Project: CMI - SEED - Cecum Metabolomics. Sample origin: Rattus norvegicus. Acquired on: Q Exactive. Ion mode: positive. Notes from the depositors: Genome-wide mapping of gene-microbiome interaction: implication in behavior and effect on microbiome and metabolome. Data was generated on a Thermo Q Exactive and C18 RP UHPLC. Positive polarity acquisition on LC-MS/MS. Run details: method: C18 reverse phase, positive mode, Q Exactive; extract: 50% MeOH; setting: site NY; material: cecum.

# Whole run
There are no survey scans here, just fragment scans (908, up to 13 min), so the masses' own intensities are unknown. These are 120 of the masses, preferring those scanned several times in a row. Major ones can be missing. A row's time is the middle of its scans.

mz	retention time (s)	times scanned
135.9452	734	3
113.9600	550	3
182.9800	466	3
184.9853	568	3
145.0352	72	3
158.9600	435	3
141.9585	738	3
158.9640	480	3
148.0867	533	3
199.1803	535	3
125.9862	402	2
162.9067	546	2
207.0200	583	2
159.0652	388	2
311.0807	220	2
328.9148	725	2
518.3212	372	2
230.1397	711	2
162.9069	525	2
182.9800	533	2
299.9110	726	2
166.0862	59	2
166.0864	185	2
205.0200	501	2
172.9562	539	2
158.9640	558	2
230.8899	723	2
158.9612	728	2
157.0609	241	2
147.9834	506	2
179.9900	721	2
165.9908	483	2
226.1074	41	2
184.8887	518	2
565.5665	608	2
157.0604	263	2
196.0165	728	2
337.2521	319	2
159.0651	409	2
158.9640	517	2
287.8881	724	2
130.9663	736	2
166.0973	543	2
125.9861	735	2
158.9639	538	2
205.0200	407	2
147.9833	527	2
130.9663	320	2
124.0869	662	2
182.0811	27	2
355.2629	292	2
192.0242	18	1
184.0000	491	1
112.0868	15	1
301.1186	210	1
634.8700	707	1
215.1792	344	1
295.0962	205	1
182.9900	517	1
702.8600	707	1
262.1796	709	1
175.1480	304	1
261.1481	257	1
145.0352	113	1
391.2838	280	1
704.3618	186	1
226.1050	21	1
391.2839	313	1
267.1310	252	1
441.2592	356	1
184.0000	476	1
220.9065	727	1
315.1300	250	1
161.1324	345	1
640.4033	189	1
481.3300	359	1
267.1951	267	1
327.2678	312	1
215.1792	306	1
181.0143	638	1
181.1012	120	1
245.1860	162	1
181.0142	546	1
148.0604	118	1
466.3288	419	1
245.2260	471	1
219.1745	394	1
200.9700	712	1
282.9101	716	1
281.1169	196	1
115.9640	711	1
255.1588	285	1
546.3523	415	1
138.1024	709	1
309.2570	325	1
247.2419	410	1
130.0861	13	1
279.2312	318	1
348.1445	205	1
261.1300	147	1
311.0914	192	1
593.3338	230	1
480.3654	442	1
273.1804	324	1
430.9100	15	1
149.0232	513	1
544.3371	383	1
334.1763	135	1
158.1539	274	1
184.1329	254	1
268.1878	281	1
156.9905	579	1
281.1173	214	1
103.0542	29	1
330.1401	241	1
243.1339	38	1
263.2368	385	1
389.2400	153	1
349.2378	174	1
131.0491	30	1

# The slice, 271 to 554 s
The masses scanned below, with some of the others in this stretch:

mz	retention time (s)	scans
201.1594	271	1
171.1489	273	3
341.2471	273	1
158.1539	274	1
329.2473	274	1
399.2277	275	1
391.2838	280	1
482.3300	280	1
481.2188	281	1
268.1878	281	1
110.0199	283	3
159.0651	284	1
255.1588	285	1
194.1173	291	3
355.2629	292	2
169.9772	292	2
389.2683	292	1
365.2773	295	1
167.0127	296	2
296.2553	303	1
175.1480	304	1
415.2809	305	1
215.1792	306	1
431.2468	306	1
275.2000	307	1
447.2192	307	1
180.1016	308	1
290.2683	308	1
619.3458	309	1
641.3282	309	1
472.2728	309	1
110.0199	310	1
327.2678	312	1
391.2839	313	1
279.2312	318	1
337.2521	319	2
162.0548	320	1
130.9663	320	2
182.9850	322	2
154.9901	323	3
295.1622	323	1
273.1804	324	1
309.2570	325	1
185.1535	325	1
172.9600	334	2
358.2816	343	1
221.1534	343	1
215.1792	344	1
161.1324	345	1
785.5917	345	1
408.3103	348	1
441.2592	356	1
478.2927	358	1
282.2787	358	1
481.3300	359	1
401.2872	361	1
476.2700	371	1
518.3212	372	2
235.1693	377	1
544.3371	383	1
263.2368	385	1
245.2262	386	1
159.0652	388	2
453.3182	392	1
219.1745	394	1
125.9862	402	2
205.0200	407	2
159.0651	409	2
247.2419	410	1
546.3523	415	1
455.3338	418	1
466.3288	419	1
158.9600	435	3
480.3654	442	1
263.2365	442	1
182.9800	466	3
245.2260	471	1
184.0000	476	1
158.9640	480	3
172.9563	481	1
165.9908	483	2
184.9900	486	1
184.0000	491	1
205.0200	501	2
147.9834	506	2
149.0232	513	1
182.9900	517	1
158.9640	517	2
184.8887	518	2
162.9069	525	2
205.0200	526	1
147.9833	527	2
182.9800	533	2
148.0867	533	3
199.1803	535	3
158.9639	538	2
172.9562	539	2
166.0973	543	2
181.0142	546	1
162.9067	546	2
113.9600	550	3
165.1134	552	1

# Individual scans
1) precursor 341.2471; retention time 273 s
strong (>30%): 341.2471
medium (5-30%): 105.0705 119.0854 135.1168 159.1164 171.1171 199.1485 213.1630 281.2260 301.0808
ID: The ion is C23H33O2+.
Ranked candidates for C23H32O2 [M+H]+:
  29% CC=C1CCC2C(=C1C)CC1C2CC=C2CC(OC(C)=O)CCC21C
  9% CC(=O)OC1CCC2(C)C(=CCC3C4=CC(C)=C(C)C4(C)CCC32)C1
  6% C=C1CC2(C)CCC3C(CC=C4CC(OC(C)=O)CCC43C)C2C1=C
  56% something else
Fragment ions:
  341.2471 = C23H33O2+ precursor
  281.2260 = C21H29+ loss of C2H4O2
  213.1630 = C16H21+
  199.1485 = C15H19+
  171.1171 = C13H15+
  159.1164 = C12H15+
  135.1168 = C10H15+
  119.0854 = C9H11+
  105.0705 = C8H9+

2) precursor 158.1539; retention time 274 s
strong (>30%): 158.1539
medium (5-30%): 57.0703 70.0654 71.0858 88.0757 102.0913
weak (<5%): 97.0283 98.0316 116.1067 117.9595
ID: C9H20NO+; most likely C9H19NO as [M+H]+. No structure assigned.
Fragment ions:
  158.1539 = C9H20NO+ precursor
  116.1067 = C6H14NO+ loss of C3H6
  102.0913 = C5H12NO+ loss of C4H8
  88.0757 = C4H10NO+ loss of C5H10
  71.0858 = C5H11+ loss of C4H9NO
  70.0654 = C4H8N+ loss of C5H12O
  57.0703 = C4H9+

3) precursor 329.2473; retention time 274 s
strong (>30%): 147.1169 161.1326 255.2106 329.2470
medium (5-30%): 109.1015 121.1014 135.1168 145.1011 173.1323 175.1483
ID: The ion is C22H33O2+. Likely class: Steroids and steroid derivatives.
Fragment ions:
  329.2470 = C22H33O2+ precursor
  255.2106 = C19H27+ loss of C3H6O2
  175.1483 = C13H19+
  173.1323 = C13H17+
  161.1326 = C12H17+
  147.1169 = C11H15+
  145.1011 = C11H13+
  135.1168 = C10H15+
  121.1014 = C9H13+
  109.1015 = C8H13+

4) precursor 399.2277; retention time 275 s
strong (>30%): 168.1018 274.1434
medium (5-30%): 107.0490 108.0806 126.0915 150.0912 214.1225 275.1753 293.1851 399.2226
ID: C23H31N2O4+; most likely C23H30N2O4 as [M+H]+. No structure assigned.
Fragment ions:
  293.1851 = C16H25N2O3+
  275.1753 = C16H23N2O2+
  274.1434 = C16H20NO3+
  214.1225 = C14H16NO+
  168.1018 = C9H14NO2+
  150.0912 = C9H12NO+
  126.0915 = C7H12NO+
  108.0806 = C7H10N+
  107.0490 = C7H7O+

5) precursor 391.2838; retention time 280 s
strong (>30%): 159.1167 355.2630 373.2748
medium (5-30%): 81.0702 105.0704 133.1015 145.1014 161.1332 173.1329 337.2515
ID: The ion is C24H39O4+. Likely class: Steroids and steroid derivatives.
Fragment ions:
  373.2748 = C24H37O3+ loss of H2O
  355.2630 = C24H35O2+ loss of 2 H2O
  337.2515 = C24H33O+ loss of 3 H2O
  173.1329 = C13H17+
  161.1332 = C12H17+
  159.1167 = C12H15+
  145.1014 = C11H13+
  133.1015 = C10H13+
  105.0704 = C8H9+
  81.0702 = C6H9+

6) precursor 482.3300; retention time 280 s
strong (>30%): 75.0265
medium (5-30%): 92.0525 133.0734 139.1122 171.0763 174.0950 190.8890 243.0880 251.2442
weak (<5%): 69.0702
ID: Tentatively CSCCNC(=O)CCC(C)C1CCC2C3C(O)C(O)C4CC(O)CCC4(C)C3CCC12C (C27H47NO4S, [M+H]+). Likely class: Steroids and steroid derivatives.
Ranked candidates for C27H47NO4S [M+H]+:
  58% CSCCNC(=O)CCC(C)C1CCC2C3C(O)C(O)C4CC(O)CCC4(C)C3CCC12C
  20% CSCCNC(=O)CCC(C)C1CCC2C3C(O)CC4CC(O)CCC4(C)C3CC(O)C12C
  22% something else
Fragment ions:
  174.0950 = C8H16NOS+
  139.1122 = C9H15O+
  92.0525 = C3H10NS+
  75.0265 = C3H7S+
  69.0702 = C5H9+

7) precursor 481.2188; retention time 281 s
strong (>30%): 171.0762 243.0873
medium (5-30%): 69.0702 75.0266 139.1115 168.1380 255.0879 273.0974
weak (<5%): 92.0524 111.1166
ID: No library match. Tentative formulas, best first: C24H37N2O4S2+, score 0.13. Small ions: 171.0762 C7H11N2O3+, 168.1380 C10H18NO+, 139.1115 C9H15O+, 69.0702 C5H9+.

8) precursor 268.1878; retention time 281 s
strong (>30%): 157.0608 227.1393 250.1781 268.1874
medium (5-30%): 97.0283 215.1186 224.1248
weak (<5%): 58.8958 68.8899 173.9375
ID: Ion formula probably C13H27NNaO3+. This scan alone may not settle the call. Much of the strong signal is not assigned to this ion.

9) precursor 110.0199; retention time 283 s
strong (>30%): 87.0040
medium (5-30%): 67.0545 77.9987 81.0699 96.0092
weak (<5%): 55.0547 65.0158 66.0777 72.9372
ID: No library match. No formula scored well.

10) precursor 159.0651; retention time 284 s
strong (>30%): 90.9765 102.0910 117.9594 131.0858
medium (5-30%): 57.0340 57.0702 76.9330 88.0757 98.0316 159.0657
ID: Reads as inorganic or metal-containing ion. This scan alone may not settle the call.

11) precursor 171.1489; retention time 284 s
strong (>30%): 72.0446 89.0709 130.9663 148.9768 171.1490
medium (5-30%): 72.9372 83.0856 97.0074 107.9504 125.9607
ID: Ion formula probably C9H19N2O+.

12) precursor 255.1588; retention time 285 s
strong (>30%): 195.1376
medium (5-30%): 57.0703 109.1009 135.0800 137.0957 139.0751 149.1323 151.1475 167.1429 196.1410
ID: C14H23O4+; most likely C14H22O4 as [M+H]+. No structure assigned.
Fragment ions:
  195.1376 = C12H19O2+ loss of C2H4O2
  167.1429 = C11H19O+ loss of C3H4O3
  151.1475 = C11H19+
  149.1323 = C11H17+
  139.0751 = C8H11O2+
  137.0957 = C9H13O+
  135.0800 = C9H11O+
  109.1009 = C8H13+
  57.0703 = C4H9+

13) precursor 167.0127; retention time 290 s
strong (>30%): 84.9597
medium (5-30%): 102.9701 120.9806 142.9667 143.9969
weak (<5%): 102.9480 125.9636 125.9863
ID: Reads as inorganic or metal-containing ion.

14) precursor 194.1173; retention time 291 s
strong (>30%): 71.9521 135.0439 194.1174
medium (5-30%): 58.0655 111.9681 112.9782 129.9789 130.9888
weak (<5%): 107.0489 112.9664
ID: C11H16NO2+; most likely C11H16NO2 as [M]+. No structure assigned.
Ranked candidates for C11H16NO2 [M]+:
  48% (4-carboxyphenyl)methyl-trimethylazanium, C[N+](C)(C)Cc1ccc(C(=O)O)cc1
  3% (3-carboxyphenyl)methyl-trimethylazanium, C[N+](C)(C)Cc1cccc(C(=O)O)c1
  49% something else
Fragment ions:
  194.1174 = C11H16NO2+ precursor
  135.0439 = C8H7O2+ loss of C3H9N
  107.0489 = C7H7O+ loss of C4H9NO
  58.0655 = C3H8N+

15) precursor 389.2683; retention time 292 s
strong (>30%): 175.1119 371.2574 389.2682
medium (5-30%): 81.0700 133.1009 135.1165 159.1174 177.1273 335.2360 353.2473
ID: Level 3: related to the [M+H]+ ion of 9-acetyl-17-hydroxy-10,14-dimethyl-20-oxahexacyclo[11.9.0.0<2,10>.0<4,9>.0<14, 19>.0<19,21>]docosane, CC(=O)C12CCCCC1CC1C3CC4OC45CC(O)CCC5(C)C3CCC12C, with +O -CH2 (+1.9793 Da). Formula C24H36O4, [M+H]+. Treat the relationship as a lead only.
Fragment ions:
  389.2682 = C24H37O4+ precursor
  371.2574 = C24H35O3+ loss of H2O
  353.2473 = C24H33O2+ loss of 2 H2O
  335.2360 = C24H31O+ loss of 3 H2O
  177.1273 = C12H17O+
  175.1119 = C12H15O+
  159.1174 = C12H15+
  135.1165 = C10H15+
  133.1009 = C10H13+
  81.0700 = C6H9+

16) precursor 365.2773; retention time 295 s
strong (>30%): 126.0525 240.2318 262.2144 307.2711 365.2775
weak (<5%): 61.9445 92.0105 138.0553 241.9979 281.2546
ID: Lauramidopropyl betaine, CCCCCCCCCCCC(=O)NCCC[N+](C)(C)CC(=O)[O-] or a close isomer (C19H38N2O3, [M+Na]+). Likely class: Carboxylic acids and derivatives.
Fragment ions:
  365.2775 = C19H38N2NaO3+ precursor
  307.2711 = C17H36N2NaO+ loss of C2H2O2
  262.2144 = C15H29NNaO+
  240.2318 = C15H30NO+
  138.0553 = C7H8NO2+
  126.0525 = C4H9NNaO2+
  92.0105 = C3H3NNaO+

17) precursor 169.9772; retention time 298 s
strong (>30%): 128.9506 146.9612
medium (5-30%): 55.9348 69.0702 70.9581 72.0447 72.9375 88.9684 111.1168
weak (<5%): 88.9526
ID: Reads as inorganic or metal-containing ion.

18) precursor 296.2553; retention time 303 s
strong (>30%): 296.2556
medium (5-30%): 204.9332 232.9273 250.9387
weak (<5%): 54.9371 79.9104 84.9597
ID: Reads as inorganic or metal-containing ion.

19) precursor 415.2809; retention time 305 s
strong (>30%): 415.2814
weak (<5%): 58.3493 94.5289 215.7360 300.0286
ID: Ion formula probably C24H40NaO4+. This scan alone may not settle the call.

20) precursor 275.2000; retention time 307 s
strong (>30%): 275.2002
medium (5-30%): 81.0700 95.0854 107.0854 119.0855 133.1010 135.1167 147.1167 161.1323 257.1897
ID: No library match. No formula scored well. Precursor loses H2O to 257.1897. Small ions: 161.1323 C12H17+, 147.1167 C11H15+, 135.1167 C10H15+, 133.1010 C10H13+, 119.0855 C9H11+, 107.0854 C8H11+, 95.0854 C7H11+, 81.0700 C6H9+.

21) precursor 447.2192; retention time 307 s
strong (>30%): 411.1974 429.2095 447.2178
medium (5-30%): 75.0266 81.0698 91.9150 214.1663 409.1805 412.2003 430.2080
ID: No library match. Tentative formulas, best first: C25H35O5S+, score 0.83. Assuming C25H35O5S+: fragments: 429.2095 C25H33O4S+, 411.1974 C25H31O3S+, 81.0698 C6H9+, 75.0266 C3H7S+. Precursor loses H2O to 429.2095, 2 H2O to 411.1974.

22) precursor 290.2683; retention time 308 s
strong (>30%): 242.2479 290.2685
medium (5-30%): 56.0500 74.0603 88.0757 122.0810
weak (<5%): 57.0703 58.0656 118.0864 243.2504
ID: C16H36NO3+; most likely C16H35NO3 as [M+H]+. No structure assigned. Likely class: Organonitrogen compounds.
Ranked candidates for C16H35NO3 [M+H]+:
  49% N,N-bis(2-hydroxyethyl)dodecan-1-amine oxide, CCCCCCCCCCCC[N+]([O-])(CCO)CCO
  51% something else
Fragment ions:
  290.2685 = C16H36NO3+ precursor
  242.2479 = C15H32NO+ loss of CH4O2
  122.0810 = C4H12NO3+
  118.0864 = C5H12NO2+
  88.0757 = C4H10NO+
  74.0603 = C3H8NO+
  58.0656 = C3H8N+
  57.0703 = C4H9+
  56.0500 = C3H6N+

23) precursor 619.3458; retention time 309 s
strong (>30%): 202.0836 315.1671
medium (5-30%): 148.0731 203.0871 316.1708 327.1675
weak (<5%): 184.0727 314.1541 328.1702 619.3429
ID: [M+Na]+ of C33H48N4O6, probably Stercobilinogen, CCC1C(=O)NC(Cc2[nH]c(Cc3[nH]c(CC4NC(=O)C(C)C4CC)c(C)c3CCC(=O)O)c(CCC(=O)O)c2C)C1C.
Ranked candidates for C33H48N4O6 [M+Na]+:
  77% Stercobilinogen, CCC1C(=O)NC(Cc2[nH]c(Cc3[nH]c(CC4NC(=O)C(C)C4CC)c(C)c3CCC(=O)O)c(CCC(=O)O)c2C)C1C
  23% something else
Fragment ions:
  619.3429 = C33H48N4NaO6+ precursor
  202.0836 = C10H13NNaO2+
  148.0731 = C7H11NNaO+

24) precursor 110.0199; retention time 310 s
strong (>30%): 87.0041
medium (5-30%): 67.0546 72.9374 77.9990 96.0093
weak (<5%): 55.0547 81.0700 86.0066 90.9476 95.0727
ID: Reads as inorganic or metal-containing ion. This scan alone may not settle the call.

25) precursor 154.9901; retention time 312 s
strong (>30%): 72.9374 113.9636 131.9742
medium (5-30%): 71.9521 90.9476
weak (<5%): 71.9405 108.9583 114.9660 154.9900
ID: Reads as inorganic or metal-containing ion.

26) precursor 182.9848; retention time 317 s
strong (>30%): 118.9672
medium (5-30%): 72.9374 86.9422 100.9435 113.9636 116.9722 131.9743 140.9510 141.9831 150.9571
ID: Reads as inorganic or metal-containing ion.

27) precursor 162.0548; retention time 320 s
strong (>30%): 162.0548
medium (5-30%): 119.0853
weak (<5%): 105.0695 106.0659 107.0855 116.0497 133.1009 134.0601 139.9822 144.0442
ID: C9H8NO2+; most likely C9H7NO2 as [M+H]+. No structure assigned.

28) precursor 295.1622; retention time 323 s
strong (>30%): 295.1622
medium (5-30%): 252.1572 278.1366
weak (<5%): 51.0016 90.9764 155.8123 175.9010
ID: Ion formula probably C13H24N2NaO4+.
Ranked candidates for C13H24N2O4 [M+Na]+:
  14% NC(=O)NC(=O)CCCCCCCCCCC(=O)O (in silico)
  86% something else
Fragment ions:
  295.1622 = C13H24N2NaO4+ precursor
  278.1366 = C13H21NNaO4+ loss of NH3
  252.1572 = C12H23NNaO3+ loss of HNCO

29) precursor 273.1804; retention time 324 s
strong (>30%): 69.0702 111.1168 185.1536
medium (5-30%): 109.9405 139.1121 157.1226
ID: Ion formula probably C13H25N2O4+.
Fragment ions:
  185.1536 = C11H21O2+ loss of C2H4N2O2
  157.1226 = C9H17O2+
  139.1121 = C9H15O+
  111.1168 = C8H15+
  69.0702 = C5H9+

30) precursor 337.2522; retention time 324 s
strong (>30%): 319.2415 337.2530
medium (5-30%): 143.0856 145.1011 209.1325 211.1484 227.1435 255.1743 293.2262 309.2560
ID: Ion formula probably C24H33O+. This scan alone may not settle the call.
Fragment ions:
  337.2530 = C24H33O+ precursor
  319.2415 = C24H31+ loss of H2O
  293.2262 = C22H29+ loss of C2H4O
  255.1743 = C18H23O+ loss of C6H10
  227.1435 = C16H19O+
  211.1484 = C16H19+
  209.1325 = C16H17+
  145.1011 = C11H13+
  143.0856 = C11H11+

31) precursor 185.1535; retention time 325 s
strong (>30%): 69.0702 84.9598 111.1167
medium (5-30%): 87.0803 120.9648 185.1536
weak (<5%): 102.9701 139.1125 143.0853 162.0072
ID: Ion formula probably C11H21O2+. This spectrum alone may not be enough to confirm it.
Fragment ions:
  185.1536 = C11H21O2+ precursor
  139.1125 = C9H15O+ loss of C2H6O
  111.1167 = C8H15+ loss of C3H6O2
  87.0803 = C5H11O+ loss of C6H10O
  69.0702 = C5H9+

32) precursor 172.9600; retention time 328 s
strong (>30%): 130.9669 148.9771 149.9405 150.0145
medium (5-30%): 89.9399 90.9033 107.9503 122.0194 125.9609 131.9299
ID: Reads as inorganic or metal-containing ion.

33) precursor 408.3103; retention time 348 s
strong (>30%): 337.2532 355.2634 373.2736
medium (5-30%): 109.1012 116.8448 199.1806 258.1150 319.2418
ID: The ion is C24H42NO4+. Likely class: Steroids and steroid derivatives.
Fragment ions:
  373.2736 = C24H37O3+ loss of H2O + NH3
  355.2634 = C24H35O2+ loss of 2 H2O + NH3
  337.2532 = C24H33O+
  319.2418 = C24H31+
  109.1012 = C8H13+

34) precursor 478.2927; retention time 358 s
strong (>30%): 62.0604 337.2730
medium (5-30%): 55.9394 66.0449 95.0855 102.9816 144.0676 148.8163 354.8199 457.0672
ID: LPE 18:2, C23H44NO7P, [M+H]+; lysophosphatidylethanolamine by its class-specific fragments.
Fragment ions:
  337.2730 = C21H37O3+
  95.0855 = C7H11+
  62.0604 = C2H8NO+

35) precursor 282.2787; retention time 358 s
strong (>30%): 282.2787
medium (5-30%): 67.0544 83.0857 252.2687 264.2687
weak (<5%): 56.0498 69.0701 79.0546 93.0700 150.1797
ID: The ion is C18H36NO+.
Fragment ions:
  282.2787 = C18H36NO+ precursor
  264.2687 = C18H34N+ loss of H2O
  252.2687 = C17H34N+ loss of CH2O
  93.0700 = C7H9+
  83.0857 = C6H11+
  79.0546 = C6H7+
  69.0701 = C5H9+
  67.0544 = C5H7+
  56.0498 = C3H6N+

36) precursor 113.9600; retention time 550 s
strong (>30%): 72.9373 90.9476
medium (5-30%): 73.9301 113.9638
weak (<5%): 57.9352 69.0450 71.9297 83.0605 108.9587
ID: Reads as inorganic or metal-containing ion.

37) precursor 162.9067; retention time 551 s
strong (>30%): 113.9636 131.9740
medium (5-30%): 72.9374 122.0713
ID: Reads as inorganic or metal-containing ion.

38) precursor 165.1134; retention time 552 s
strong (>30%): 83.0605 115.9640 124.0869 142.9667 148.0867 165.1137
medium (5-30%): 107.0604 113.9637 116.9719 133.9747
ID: Ion formula probably C8H13N4+.
Fragment ions:
  165.1137 = C8H13N4+ precursor
  148.0867 = C8H10N3+ loss of NH3
  124.0869 = C6H10N3+ loss of C2H3N
  107.0604 = C6H7N2+ loss of C2H6N2
  83.0605 = C4H7N2+ loss of C4H6N2

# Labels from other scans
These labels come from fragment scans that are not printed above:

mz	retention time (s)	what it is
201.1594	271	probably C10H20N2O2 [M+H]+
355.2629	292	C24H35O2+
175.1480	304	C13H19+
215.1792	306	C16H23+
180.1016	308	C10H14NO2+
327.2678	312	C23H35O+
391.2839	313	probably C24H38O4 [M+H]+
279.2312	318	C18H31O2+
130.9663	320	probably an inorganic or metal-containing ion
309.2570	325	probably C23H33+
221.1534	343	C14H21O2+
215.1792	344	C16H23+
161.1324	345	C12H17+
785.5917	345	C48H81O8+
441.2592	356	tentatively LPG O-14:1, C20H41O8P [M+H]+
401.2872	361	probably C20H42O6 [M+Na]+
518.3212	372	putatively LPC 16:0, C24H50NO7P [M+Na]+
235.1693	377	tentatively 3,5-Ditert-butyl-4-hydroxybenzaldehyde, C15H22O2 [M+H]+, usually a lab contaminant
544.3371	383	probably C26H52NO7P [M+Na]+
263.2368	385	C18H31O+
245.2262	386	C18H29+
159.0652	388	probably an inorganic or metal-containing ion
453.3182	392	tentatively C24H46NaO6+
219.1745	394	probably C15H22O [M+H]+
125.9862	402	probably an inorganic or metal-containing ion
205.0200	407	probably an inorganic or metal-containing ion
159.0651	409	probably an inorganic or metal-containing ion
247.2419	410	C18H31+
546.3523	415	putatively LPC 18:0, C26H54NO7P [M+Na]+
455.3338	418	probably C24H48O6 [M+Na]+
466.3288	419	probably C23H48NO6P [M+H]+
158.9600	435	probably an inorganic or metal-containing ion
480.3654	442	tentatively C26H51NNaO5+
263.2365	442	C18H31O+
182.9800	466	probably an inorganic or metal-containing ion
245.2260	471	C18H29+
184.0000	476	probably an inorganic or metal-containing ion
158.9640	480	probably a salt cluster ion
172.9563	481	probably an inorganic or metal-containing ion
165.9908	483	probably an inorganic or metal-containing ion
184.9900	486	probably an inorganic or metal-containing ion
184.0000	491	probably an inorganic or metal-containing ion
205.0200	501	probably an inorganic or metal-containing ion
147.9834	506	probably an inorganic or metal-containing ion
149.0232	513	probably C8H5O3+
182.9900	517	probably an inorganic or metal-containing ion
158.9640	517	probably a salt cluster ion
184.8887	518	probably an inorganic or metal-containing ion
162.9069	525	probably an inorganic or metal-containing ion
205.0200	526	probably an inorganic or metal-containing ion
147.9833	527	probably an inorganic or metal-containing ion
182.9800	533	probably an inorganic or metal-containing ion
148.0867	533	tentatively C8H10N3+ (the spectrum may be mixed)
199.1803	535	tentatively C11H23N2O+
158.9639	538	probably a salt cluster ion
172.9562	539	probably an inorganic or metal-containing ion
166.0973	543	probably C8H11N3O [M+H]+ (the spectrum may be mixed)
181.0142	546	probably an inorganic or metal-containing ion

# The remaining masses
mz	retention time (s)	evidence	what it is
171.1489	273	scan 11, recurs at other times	tentatively C9H19N2O+ (perhaps background, or a peak's tail)
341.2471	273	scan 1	C23H33O2+
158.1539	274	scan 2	probably C9H19NO [M+H]+
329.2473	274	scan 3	C22H33O2+
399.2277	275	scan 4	probably C23H30N2O4 [M+H]+
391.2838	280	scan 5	C24H39O4+
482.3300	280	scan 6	tentatively CSCCNC(=O)CCC(C)C1CCC2C3C(O)C(O)C4CC(O)CCC4(C)C3CCC12C, C27H47NO4S [M+H]+
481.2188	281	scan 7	unknown
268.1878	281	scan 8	tentatively C13H27NNaO3+ (the spectrum may be mixed)
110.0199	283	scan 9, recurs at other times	unknown (perhaps background, or a peak's tail)
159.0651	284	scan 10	probably an inorganic or metal-containing ion
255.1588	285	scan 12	probably C14H22O4 [M+H]+
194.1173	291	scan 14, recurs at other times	probably C11H16NO2 [M]+ (perhaps background, or a peak's tail)
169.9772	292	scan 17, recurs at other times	probably an inorganic or metal-containing ion (perhaps background, or a peak's tail)
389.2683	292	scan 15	probably C24H36O4 [M+H]+
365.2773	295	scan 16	Lauramidopropyl betaine or an isomer, C19H38N2O3 [M+Na]+, usually a lab contaminant
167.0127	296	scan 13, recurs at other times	probably an inorganic or metal-containing ion (perhaps background, or a peak's tail)
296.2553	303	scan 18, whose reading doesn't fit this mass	unknown
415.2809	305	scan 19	tentatively C24H40NaO4+
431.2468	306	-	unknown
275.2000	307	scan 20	unknown
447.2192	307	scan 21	unknown
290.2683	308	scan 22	probably C16H35NO3 [M+H]+
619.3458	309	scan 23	likely Stercobilinogen, C33H48N4O6 [M+Na]+
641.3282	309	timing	probably [M+2Na-H]+ of the molecule that gives 619.3458 (likely Stercobilinogen)
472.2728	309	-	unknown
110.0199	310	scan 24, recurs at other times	probably an inorganic or metal-containing ion (perhaps background, or a peak's tail)
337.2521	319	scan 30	tentatively C24H33O+
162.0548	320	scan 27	probably C9H7NO2 [M+H]+
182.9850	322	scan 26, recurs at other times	probably an inorganic or metal-containing ion (perhaps background, or a peak's tail)
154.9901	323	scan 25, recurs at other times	probably an inorganic or metal-containing ion (perhaps background, or a peak's tail)
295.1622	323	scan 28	tentatively C13H24N2NaO4+
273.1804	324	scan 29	tentatively C13H25N2O4+
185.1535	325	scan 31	tentatively C11H21O2+
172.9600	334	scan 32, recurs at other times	probably an inorganic or metal-containing ion (perhaps background, or a peak's tail)
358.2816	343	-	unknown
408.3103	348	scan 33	C24H42NO4+
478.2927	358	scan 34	LPE 18:2, C23H44NO7P [M+H]+
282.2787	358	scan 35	C18H36NO+
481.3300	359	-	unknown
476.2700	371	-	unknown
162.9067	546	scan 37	probably an inorganic or metal-containing ion
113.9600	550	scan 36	probably an inorganic or metal-containing ion
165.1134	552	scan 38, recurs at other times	tentatively C8H13N4+ (perhaps background, or a peak's tail)

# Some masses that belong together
- At 309 s, 2 masses probably come from one molecule, likely Stercobilinogen (C33H48N4O6): 619.3458 [M+Na]+ and 641.3282 [M+2Na-H]+.